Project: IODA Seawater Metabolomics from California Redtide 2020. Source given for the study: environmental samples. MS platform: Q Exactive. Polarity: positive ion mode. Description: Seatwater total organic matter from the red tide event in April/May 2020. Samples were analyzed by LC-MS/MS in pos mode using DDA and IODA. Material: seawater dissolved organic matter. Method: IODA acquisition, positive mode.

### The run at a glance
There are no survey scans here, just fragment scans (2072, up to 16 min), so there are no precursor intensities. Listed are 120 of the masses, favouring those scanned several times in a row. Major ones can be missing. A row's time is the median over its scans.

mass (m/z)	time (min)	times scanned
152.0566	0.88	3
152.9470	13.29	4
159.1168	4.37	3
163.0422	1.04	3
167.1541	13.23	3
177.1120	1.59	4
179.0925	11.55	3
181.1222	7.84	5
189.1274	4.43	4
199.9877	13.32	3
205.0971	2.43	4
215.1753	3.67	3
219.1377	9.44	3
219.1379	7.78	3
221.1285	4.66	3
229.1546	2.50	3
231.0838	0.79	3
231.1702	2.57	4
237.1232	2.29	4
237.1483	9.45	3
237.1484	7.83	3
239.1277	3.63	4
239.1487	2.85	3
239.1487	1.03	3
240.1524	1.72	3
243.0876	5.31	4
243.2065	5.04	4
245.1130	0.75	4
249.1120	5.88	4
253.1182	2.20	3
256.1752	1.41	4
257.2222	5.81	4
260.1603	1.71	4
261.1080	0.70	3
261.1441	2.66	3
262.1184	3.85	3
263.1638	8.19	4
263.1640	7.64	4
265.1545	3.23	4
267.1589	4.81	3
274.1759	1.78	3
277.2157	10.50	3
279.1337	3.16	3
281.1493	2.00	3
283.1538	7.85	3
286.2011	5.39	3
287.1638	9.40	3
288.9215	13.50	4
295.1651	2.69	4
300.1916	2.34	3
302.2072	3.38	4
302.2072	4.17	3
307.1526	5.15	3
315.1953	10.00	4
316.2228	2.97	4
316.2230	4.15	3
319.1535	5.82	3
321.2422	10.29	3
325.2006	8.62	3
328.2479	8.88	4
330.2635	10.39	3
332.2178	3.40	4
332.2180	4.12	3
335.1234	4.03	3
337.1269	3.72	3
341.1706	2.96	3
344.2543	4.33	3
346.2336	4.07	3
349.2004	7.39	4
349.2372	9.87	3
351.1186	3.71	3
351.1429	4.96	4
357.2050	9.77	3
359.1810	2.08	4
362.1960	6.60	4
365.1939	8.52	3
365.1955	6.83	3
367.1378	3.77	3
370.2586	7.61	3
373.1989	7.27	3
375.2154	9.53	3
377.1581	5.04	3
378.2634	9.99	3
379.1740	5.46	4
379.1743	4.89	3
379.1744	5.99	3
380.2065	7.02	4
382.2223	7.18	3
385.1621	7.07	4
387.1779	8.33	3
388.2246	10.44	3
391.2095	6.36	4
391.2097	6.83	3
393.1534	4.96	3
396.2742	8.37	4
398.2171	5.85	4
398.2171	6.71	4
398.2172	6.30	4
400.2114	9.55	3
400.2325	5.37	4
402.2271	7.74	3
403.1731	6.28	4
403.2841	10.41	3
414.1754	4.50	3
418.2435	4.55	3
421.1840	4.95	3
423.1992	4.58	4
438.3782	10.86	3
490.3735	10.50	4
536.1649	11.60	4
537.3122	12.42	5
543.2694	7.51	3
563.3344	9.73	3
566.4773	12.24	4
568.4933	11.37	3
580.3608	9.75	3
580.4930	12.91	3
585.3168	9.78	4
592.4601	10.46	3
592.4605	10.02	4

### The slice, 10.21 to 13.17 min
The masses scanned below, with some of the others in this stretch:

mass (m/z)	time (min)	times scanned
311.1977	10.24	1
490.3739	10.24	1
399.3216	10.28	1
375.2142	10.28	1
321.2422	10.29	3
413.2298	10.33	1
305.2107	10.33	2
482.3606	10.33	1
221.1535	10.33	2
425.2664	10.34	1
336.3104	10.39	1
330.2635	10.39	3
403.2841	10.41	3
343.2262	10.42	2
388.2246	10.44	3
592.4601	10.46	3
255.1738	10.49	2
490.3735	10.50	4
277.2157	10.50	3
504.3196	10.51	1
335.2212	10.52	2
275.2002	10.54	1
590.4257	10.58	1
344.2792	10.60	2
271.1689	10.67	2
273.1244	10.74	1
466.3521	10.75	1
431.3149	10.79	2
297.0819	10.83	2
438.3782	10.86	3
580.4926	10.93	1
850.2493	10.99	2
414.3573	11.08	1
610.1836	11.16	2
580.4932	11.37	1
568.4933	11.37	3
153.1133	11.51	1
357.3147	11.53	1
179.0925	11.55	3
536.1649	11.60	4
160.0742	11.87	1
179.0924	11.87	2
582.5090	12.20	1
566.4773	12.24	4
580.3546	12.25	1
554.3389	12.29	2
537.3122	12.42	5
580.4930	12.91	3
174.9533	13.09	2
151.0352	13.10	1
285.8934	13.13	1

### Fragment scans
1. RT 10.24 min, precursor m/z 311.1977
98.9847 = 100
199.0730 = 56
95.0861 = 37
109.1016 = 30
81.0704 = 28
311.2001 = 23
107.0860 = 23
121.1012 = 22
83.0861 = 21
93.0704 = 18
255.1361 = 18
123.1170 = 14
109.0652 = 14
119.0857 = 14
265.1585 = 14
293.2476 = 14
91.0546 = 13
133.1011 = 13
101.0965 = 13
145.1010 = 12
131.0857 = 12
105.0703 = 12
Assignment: C14H32O5P+; most likely C14H31O5P as [M+H]+. No structure assigned. Class: Organic phosphoric acids and derivatives.
Peaks: 81.0704 = C6H9+ | 83.0861 = C6H11+ | 91.0546 = C7H7+ | 93.0704 = C7H9+ | 95.0861 = C7H11+ | 98.9847 = H4O4P+ | 101.0965 = C6H13O+ | 105.0703 = C8H9+ | 107.0860 = C8H11+ | 109.0652 = C7H9O+ | 109.1016 = C8H13+ | 119.0857 = C9H11+ | 123.1170 = C9H15+ | 199.0730 = C6H16O5P+ (loss of C8H16) | 255.1361 = C10H24O5P+ (loss of C4H8) | 311.2001 = precursor
Candidates for C14H31O5P [M+H]+, with the chance of each: CCCCOCCOP(=O)(OCCCC)OCCCC (in silico) 0.21 | other 0.79

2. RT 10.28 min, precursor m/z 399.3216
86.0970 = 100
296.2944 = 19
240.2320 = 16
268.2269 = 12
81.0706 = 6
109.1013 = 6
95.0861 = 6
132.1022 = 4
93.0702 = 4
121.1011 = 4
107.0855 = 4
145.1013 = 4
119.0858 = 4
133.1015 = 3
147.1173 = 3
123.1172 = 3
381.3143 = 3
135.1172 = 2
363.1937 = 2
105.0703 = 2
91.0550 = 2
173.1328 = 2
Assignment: C22H43N2O4+; most likely C22H42N2O4 as [M+H]+. No structure assigned. Class: Carboxylic acids and derivatives.
Peaks: 81.0706 = C6H9+ | 86.0970 = C5H12N+ | 93.0702 = C7H9+ | 95.0861 = C7H11+ | 107.0855 = C8H11+ | 109.1013 = C8H13+ | 132.1022 = C6H14NO2+ | 240.2320 = C15H30NO+ (loss of C7H13NO3) | 268.2269 = C16H30NO2+ (loss of C6H13NO2) | 296.2944 = C19H38NO+ (loss of C3H5NO3)

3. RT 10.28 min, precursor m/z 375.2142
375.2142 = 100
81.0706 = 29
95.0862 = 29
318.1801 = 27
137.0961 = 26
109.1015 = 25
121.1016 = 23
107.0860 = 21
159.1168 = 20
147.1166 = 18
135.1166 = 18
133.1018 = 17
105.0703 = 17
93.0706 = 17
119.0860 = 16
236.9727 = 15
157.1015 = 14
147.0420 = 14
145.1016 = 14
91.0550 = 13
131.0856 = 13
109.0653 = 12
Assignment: C20H32NaO5+; most likely C20H32O5 as [M+Na]+. No structure assigned.
Peaks: 81.0706 = C6H9+ | 91.0550 = C7H7+ | 93.0706 = C7H9+ | 95.0862 = C7H11+ | 105.0703 = C8H9+ | 107.0860 = C8H11+ | 109.0653 = C7H9O+ | 109.1015 = C8H13+ | 119.0860 = C9H11+ | 135.1166 = C10H15+ | 137.0961 = C9H13O+ | 147.0420 = C7H8NaO2+ | 147.1166 = C11H15+ | 157.1015 = C12H13+ | 159.1168 = C12H15+ | 318.1801 = C17H27NaO4+• | 375.2142 = precursor
Candidates for C20H32O5 [M+Na]+, with the chance of each: Thromboxane A2, CCCCCC(O)C=CC1OC2CC(O2)C1CC=CCCCC(=O)O 0.12 | other 0.88

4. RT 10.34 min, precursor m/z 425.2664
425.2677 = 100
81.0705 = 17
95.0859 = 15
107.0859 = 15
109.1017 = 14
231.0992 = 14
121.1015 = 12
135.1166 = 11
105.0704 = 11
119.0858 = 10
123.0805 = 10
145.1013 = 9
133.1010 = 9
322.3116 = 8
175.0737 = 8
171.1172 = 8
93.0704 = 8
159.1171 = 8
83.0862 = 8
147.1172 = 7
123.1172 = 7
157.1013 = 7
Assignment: C25H38NaO4+; most likely C25H38O4 as [M+Na]+. No structure assigned.
Peaks: 81.0705 = C6H9+ | 83.0862 = C6H11+ | 93.0704 = C7H9+ | 95.0859 = C7H11+ | 105.0704 = C8H9+ | 107.0859 = C8H11+ | 109.1017 = C8H13+ | 119.0858 = C9H11+ | 123.1172 = C9H15+ | 135.1166 = C10H15+ | 147.1172 = C11H15+ | 157.1013 = C12H13+ | 159.1171 = C12H15+ | 171.1172 = C13H15+ | 175.0737 = C9H12NaO2+ | 231.0992 = C12H16NaO3+ (loss of C13H22O) | 425.2677 = precursor

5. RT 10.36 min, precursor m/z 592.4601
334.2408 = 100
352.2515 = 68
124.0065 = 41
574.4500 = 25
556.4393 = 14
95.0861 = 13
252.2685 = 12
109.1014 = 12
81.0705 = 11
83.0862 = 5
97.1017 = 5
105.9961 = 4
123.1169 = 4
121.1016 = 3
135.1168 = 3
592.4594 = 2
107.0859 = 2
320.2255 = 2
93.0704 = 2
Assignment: C32H66NO6S+; most likely C32H65NO6S as [M+H]+. No structure assigned. Class: Fatty Acyls.
Peaks: 81.0705 = C6H9+ | 83.0862 = C6H11+ | 95.0861 = C7H11+ | 97.1017 = C7H13+ | 105.9961 = C2H4NO2S+ | 109.1014 = C8H13+ | 124.0065 = C2H6NO3S+ | 252.2685 = C17H34N+ | 334.2408 = C17H36NO3S+ | 352.2515 = C17H38NO4S+ | 556.4393 = C32H62NO4S+ (loss of 2 H2O) | 574.4500 = C32H64NO5S+ (loss of H2O) | 592.4594 = precursor
Candidates for C32H65NO6S [M+H]+, with the chance of each: CC(C)CCCCCCCCCCCC(O)C(CS(=O)(=O)O)NC(=O)C(O)CCCCCCCCCCC(C)C 0.23 | CCCCCCCCCCCCCCC(O)C(CS(=O)(=O)O)NC(=O)C(O)CCCCCCCCCCCCC 0.03 | other 0.74

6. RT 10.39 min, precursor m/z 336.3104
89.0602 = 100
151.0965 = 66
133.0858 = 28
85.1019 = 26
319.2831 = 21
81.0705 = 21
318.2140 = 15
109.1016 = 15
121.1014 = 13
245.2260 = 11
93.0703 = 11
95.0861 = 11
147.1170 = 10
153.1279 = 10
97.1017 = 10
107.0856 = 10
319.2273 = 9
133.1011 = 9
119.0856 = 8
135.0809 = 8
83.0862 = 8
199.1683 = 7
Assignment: [M+NH4]+ of C18H38O4; a weak lead is Triethylene Glycol Monododecyl Ether, CCCCCCCCCCCCOCCOCCOCCO or something close to it. Class: Organooxygen compounds.
Peaks: 81.0705 = C6H9+ | 83.0862 = C6H11+ | 85.1019 = C6H13+ | 93.0703 = C7H9+ | 95.0861 = C7H11+ | 97.1017 = C7H13+ | 107.0856 = C8H11+ | 109.1016 = C8H13+ | 119.0856 = C9H11+ | 147.1170 = C11H15+ | 151.0965 = C6H15O4+ (loss of C12H27N) | 153.1279 = C10H17O+

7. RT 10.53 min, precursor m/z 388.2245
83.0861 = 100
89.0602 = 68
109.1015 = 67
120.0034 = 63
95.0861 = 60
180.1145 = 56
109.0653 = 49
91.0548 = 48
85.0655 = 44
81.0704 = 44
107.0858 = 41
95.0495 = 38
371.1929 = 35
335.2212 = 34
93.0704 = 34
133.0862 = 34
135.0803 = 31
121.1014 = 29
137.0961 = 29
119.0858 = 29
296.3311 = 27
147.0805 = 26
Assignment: By mass alone: 137.0961 C9H13O+, 119.0858 C9H11+, 109.1015 C8H13+, 109.0653 C7H9O+, 107.0858 C8H11+, 95.0861 C7H11+, 95.0495 C6H7O+, 93.0704 C7H9+, 91.0548 C7H7+, 89.0602 C4H9O2+, 85.0655 C5H9O+, 83.0861 C6H11+, 81.0704 C6H9+. Possible markers: 91.0548 (benzyl or tropylium), 89.0602 (polyethylene glycol unit).

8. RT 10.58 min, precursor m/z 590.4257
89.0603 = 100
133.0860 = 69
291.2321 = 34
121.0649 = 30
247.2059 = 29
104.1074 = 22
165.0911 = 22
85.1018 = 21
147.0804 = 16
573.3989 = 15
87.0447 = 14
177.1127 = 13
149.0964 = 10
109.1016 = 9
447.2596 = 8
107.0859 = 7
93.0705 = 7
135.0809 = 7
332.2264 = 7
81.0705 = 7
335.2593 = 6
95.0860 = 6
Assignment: The ion is C31H60NO9+. Class: Phenol ethers.
Peaks: 81.0705 = C6H9+ | 85.1018 = C6H13+ | 87.0447 = C4H7O2+ | 93.0705 = C7H9+ | 95.0860 = C7H11+ | 107.0859 = C8H11+ | 109.1016 = C8H13+ | 121.0649 = C8H9O+ | 147.0804 = C10H11O+ | 149.0964 = C10H13O+ | 165.0911 = C10H13O2+ | 247.2059 = C17H27O+ | 291.2321 = C19H31O2+ | 447.2596 = C22H39O9+ (loss of C9H21N) | 573.3989 = C31H57O9+ (loss of NH3)

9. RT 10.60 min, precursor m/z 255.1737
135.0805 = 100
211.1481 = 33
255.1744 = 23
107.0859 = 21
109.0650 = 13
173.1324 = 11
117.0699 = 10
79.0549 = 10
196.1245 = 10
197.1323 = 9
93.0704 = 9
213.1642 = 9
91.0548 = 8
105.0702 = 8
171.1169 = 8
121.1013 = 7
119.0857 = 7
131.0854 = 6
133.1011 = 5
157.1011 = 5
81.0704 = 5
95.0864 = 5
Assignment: The ion is C18H23O+.
Peaks: 79.0549 = C6H7+ (loss of C12H16O) | 81.0704 = C6H9+ (loss of C12H14O) | 91.0548 = C7H7+ (loss of C11H16O) | 93.0704 = C7H9+ (loss of C11H14O) | 95.0864 = C7H11+ (loss of C11H12O) | 105.0702 = C8H9+ (loss of C10H14O) | 107.0859 = C8H11+ (loss of C10H12O) | 109.0650 = C7H9O+ (loss of C11H14) | 117.0699 = C9H9+ (loss of C9H14O) | 119.0857 = C9H11+ (loss of C9H12O) | 157.1011 = C12H13+ (loss of C6H10O) | 171.1169 = C13H15+ (loss of C5H8O) | 173.1324 = C13H17+ (loss of C5H6O) | 197.1323 = C15H17+ (loss of C3H6O) | 211.1481 = C16H19+ (loss of C2H4O) | 213.1642 = C16H21+ (loss of C2H2O) | 255.1744 = precursor

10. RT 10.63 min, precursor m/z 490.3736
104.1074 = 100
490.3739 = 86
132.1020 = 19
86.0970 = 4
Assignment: The ion is C26H52NO7+.
Peaks: 104.1074 = C5H14NO+ | 132.1020 = C6H14NO2+ | 490.3739 = precursor

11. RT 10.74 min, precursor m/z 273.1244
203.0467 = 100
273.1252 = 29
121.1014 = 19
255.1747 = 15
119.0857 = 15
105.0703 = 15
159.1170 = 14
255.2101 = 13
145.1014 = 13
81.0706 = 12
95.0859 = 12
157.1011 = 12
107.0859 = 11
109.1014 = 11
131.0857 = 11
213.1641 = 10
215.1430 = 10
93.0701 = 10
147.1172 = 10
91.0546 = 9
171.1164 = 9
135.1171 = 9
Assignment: By mass alone: 171.1164 C13H15+, 159.1170 C12H15+, 157.1011 C12H13+, 147.1172 C11H15+, 135.1171 C10H15+, 119.0857 C9H11+, 109.1014 C8H13+, 107.0859 C8H11+, 105.0703 C8H9+, 95.0859 C7H11+, 93.0701 C7H9+, 91.0546 C7H7+, 81.0706 C6H9+. Ranked ion formulas (unconfirmed): C13H22O4P+ 0.09.

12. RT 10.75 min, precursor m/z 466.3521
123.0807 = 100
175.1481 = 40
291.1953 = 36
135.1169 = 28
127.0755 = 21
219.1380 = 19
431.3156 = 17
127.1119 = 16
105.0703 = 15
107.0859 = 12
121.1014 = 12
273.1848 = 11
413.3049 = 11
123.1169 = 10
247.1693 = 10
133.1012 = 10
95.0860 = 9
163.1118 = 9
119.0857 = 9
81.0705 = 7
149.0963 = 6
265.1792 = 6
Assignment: Ion formula probably C27H48NO5+.
Peaks: 81.0705 = C6H9+ | 95.0860 = C7H11+ | 105.0703 = C8H9+ | 107.0859 = C8H11+ | 119.0857 = C9H11+ | 123.1169 = C9H15+ | 127.0755 = C7H11O2+ | 127.1119 = C8H15O+ | 135.1169 = C10H15+ | 149.0963 = C10H13O+ | 163.1118 = C11H15O+ | 175.1481 = C13H19+ | 219.1380 = C14H19O2+ | 247.1693 = C16H23O2+ | 265.1792 = C16H25O3+ | 291.1953 = C18H27O3+ (loss of C9H21NO2) | 413.3049 = C27H41O3+ (loss of 2 H2O + NH3) | 431.3156 = C27H43O4+ (loss of H2O + NH3)

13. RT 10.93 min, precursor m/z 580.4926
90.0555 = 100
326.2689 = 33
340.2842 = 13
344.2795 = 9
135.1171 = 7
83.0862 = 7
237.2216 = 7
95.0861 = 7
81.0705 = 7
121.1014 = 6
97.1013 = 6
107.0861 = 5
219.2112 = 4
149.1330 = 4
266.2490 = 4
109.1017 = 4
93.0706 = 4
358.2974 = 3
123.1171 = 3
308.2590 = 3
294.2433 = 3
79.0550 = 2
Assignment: The ion is C35H66NO5+. Class: Carboxylic acids and derivatives.
Peaks: 81.0705 = C6H9+ | 83.0862 = C6H11+ | 90.0555 = C3H8NO2+ | 95.0861 = C7H11+ | 97.1013 = C7H13+ | 107.0861 = C8H11+ | 135.1171 = C10H15+ | 237.2216 = C16H29O+ | 326.2689 = C19H36NO3+ | 340.2842 = C20H38NO3+ | 344.2795 = C19H38NO4+

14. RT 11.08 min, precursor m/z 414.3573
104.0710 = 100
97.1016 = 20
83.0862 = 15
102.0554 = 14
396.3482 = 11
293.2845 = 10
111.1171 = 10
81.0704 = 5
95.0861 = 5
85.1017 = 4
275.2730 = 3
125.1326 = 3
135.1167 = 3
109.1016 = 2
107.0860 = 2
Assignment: The ion is C24H48NO4+. Class: Carboxylic acids and derivatives.
Peaks: 81.0704 = C6H9+ | 83.0862 = C6H11+ | 85.1017 = C6H13+ | 95.0861 = C7H11+ | 97.1016 = C7H13+ | 102.0554 = C4H8NO2+ | 104.0710 = C4H10NO2+ | 111.1171 = C8H15+ | 293.2845 = C20H37O+ (loss of C4H11NO3) | 396.3482 = C24H46NO3+ (loss of H2O)

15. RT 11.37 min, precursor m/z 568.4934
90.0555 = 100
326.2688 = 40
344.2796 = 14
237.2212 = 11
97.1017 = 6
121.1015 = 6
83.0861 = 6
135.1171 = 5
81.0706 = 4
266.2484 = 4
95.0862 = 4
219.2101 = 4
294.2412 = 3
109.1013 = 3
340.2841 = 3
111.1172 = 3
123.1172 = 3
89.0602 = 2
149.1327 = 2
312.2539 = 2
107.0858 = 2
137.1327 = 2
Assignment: The ion is C34H66NO5+. Class: Carboxylic acids and derivatives.
Peaks: 81.0706 = C6H9+ | 83.0861 = C6H11+ | 90.0555 = C3H8NO2+ | 97.1017 = C7H13+ | 135.1171 = C10H15+ | 237.2212 = C16H29O+ | 266.2484 = C17H32NO+ | 326.2688 = C19H36NO3+ | 344.2796 = C19H38NO4+

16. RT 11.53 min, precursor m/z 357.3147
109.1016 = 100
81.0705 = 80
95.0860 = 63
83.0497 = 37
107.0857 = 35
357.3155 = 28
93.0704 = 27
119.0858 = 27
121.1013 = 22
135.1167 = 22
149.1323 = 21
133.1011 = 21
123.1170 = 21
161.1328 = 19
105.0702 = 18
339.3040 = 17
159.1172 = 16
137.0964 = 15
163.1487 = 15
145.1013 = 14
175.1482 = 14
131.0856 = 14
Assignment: The ion is C25H41O+.
Peaks: 81.0705 = C6H9+ | 83.0497 = C5H7O+ | 93.0704 = C7H9+ | 95.0860 = C7H11+ | 105.0702 = C8H9+ | 107.0857 = C8H11+ | 109.1016 = C8H13+ | 119.0858 = C9H11+ | 123.1170 = C9H15+ | 135.1167 = C10H15+ | 137.0964 = C9H13O+ | 149.1323 = C11H17+ | 159.1172 = C12H15+ (loss of C13H26O) | 161.1328 = C12H17+ (loss of C13H24O) | 163.1487 = C12H19+ (loss of C13H22O) | 175.1482 = C13H19+ (loss of C12H22O) | 339.3040 = C25H39+ (loss of H2O) | 357.3155 = precursor

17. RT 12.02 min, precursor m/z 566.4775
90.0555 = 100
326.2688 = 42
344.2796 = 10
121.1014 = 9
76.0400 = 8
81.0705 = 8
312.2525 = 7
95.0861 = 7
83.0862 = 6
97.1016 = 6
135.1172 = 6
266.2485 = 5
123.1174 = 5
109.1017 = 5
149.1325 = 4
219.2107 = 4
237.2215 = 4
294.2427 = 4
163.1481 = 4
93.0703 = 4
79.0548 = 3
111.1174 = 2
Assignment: C34H64NO5+; most likely C34H63NO5 as [M+H]+. No structure assigned. Class: Carboxylic acids and derivatives.
Peaks: 76.0400 = C2H6NO2+ | 81.0705 = C6H9+ | 83.0862 = C6H11+ | 90.0555 = C3H8NO2+ | 95.0861 = C7H11+ | 97.1016 = C7H13+ | 109.1017 = C8H13+ | 123.1174 = C9H15+ | 135.1172 = C10H15+ | 149.1325 = C11H17+ | 219.2107 = C16H27+ | 237.2215 = C16H29O+ | 266.2485 = C17H32NO+ | 326.2688 = C19H36NO3+ | 344.2796 = C19H38NO4+
Candidates for C34H63NO5 [M+H]+, with the chance of each: COC(=O)CNC(=O)CC(CCCCCCCCCCC(C)C)OC(=O)CCC=CCCCCCCCC(C)C (in silico) 0.14 | other 0.86

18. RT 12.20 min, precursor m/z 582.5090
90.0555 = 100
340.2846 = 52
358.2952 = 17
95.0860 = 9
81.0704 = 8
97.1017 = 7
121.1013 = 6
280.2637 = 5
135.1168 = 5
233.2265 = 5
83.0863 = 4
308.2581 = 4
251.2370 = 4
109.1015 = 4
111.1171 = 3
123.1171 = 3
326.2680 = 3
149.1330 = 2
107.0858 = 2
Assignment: The ion is C35H68NO5+. Class: Carboxylic acids and derivatives.
Peaks: 81.0704 = C6H9+ | 83.0863 = C6H11+ | 90.0555 = C3H8NO2+ | 95.0860 = C7H11+ | 97.1017 = C7H13+ | 135.1168 = C10H15+ | 233.2265 = C17H29+ | 280.2637 = C18H34NO+ | 308.2581 = C19H34NO2+ | 340.2846 = C20H38NO3+ | 358.2952 = C20H40NO4+

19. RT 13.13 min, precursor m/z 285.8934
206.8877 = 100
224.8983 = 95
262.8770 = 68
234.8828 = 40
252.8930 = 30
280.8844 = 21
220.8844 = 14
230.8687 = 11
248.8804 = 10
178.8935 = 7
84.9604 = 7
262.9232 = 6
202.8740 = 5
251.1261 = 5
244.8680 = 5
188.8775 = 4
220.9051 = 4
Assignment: Reads as inorganic or metal-containing ion.

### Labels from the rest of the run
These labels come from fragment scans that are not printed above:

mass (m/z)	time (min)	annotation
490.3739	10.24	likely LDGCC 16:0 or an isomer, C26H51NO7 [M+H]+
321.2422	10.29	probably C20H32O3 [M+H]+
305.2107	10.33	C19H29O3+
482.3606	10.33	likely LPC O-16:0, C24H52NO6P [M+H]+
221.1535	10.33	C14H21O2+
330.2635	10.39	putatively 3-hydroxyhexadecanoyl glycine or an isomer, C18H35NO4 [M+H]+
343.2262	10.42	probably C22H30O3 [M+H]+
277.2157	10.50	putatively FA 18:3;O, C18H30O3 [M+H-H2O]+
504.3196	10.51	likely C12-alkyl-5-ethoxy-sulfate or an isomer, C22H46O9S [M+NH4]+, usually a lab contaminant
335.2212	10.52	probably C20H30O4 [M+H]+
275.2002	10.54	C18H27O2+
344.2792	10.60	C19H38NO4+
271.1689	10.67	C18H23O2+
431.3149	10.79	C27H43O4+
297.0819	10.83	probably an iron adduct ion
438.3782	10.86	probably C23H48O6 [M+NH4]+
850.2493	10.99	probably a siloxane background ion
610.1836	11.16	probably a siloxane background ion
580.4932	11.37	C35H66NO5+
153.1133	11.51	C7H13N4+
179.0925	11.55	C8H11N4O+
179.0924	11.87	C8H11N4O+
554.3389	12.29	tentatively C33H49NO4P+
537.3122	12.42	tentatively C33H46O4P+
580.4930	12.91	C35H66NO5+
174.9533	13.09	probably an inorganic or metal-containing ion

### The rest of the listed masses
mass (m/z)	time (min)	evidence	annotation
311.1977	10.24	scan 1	probably C14H31O5P [M+H]+
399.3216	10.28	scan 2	probably C22H42N2O4 [M+H]+
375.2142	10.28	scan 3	probably C20H32O5 [M+Na]+
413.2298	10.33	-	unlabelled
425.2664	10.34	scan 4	probably C25H38O4 [M+Na]+
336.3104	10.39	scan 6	tentatively Triethylene Glycol Monododecyl Ether or an isomer, C18H38O4 [M+NH4]+, usually a lab contaminant
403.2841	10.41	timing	probably [M+H]+ of the molecule that gives 425.2664 (C25H38O4)
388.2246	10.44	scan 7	unlabelled
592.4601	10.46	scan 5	probably C32H65NO6S [M+H]+
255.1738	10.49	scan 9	C18H23O+
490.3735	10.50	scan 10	C26H52NO7+
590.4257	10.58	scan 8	C31H60NO9+
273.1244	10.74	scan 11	unlabelled
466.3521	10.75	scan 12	tentatively C27H48NO5+
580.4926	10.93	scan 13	C35H66NO5+
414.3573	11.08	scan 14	C24H48NO4+
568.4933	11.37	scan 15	C34H66NO5+
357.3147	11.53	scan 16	C25H41O+
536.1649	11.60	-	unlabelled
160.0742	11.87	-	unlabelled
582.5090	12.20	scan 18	C35H68NO5+
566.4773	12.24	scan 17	probably C34H63NO5 [M+H]+
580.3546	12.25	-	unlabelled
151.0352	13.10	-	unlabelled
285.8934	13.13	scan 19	probably an inorganic or metal-containing ion

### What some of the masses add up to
- At 10.34 min, 2 masses probably come from one molecule, C25H38O4: 425.2664 [M+Na]+ and 403.2841 [M+H]+.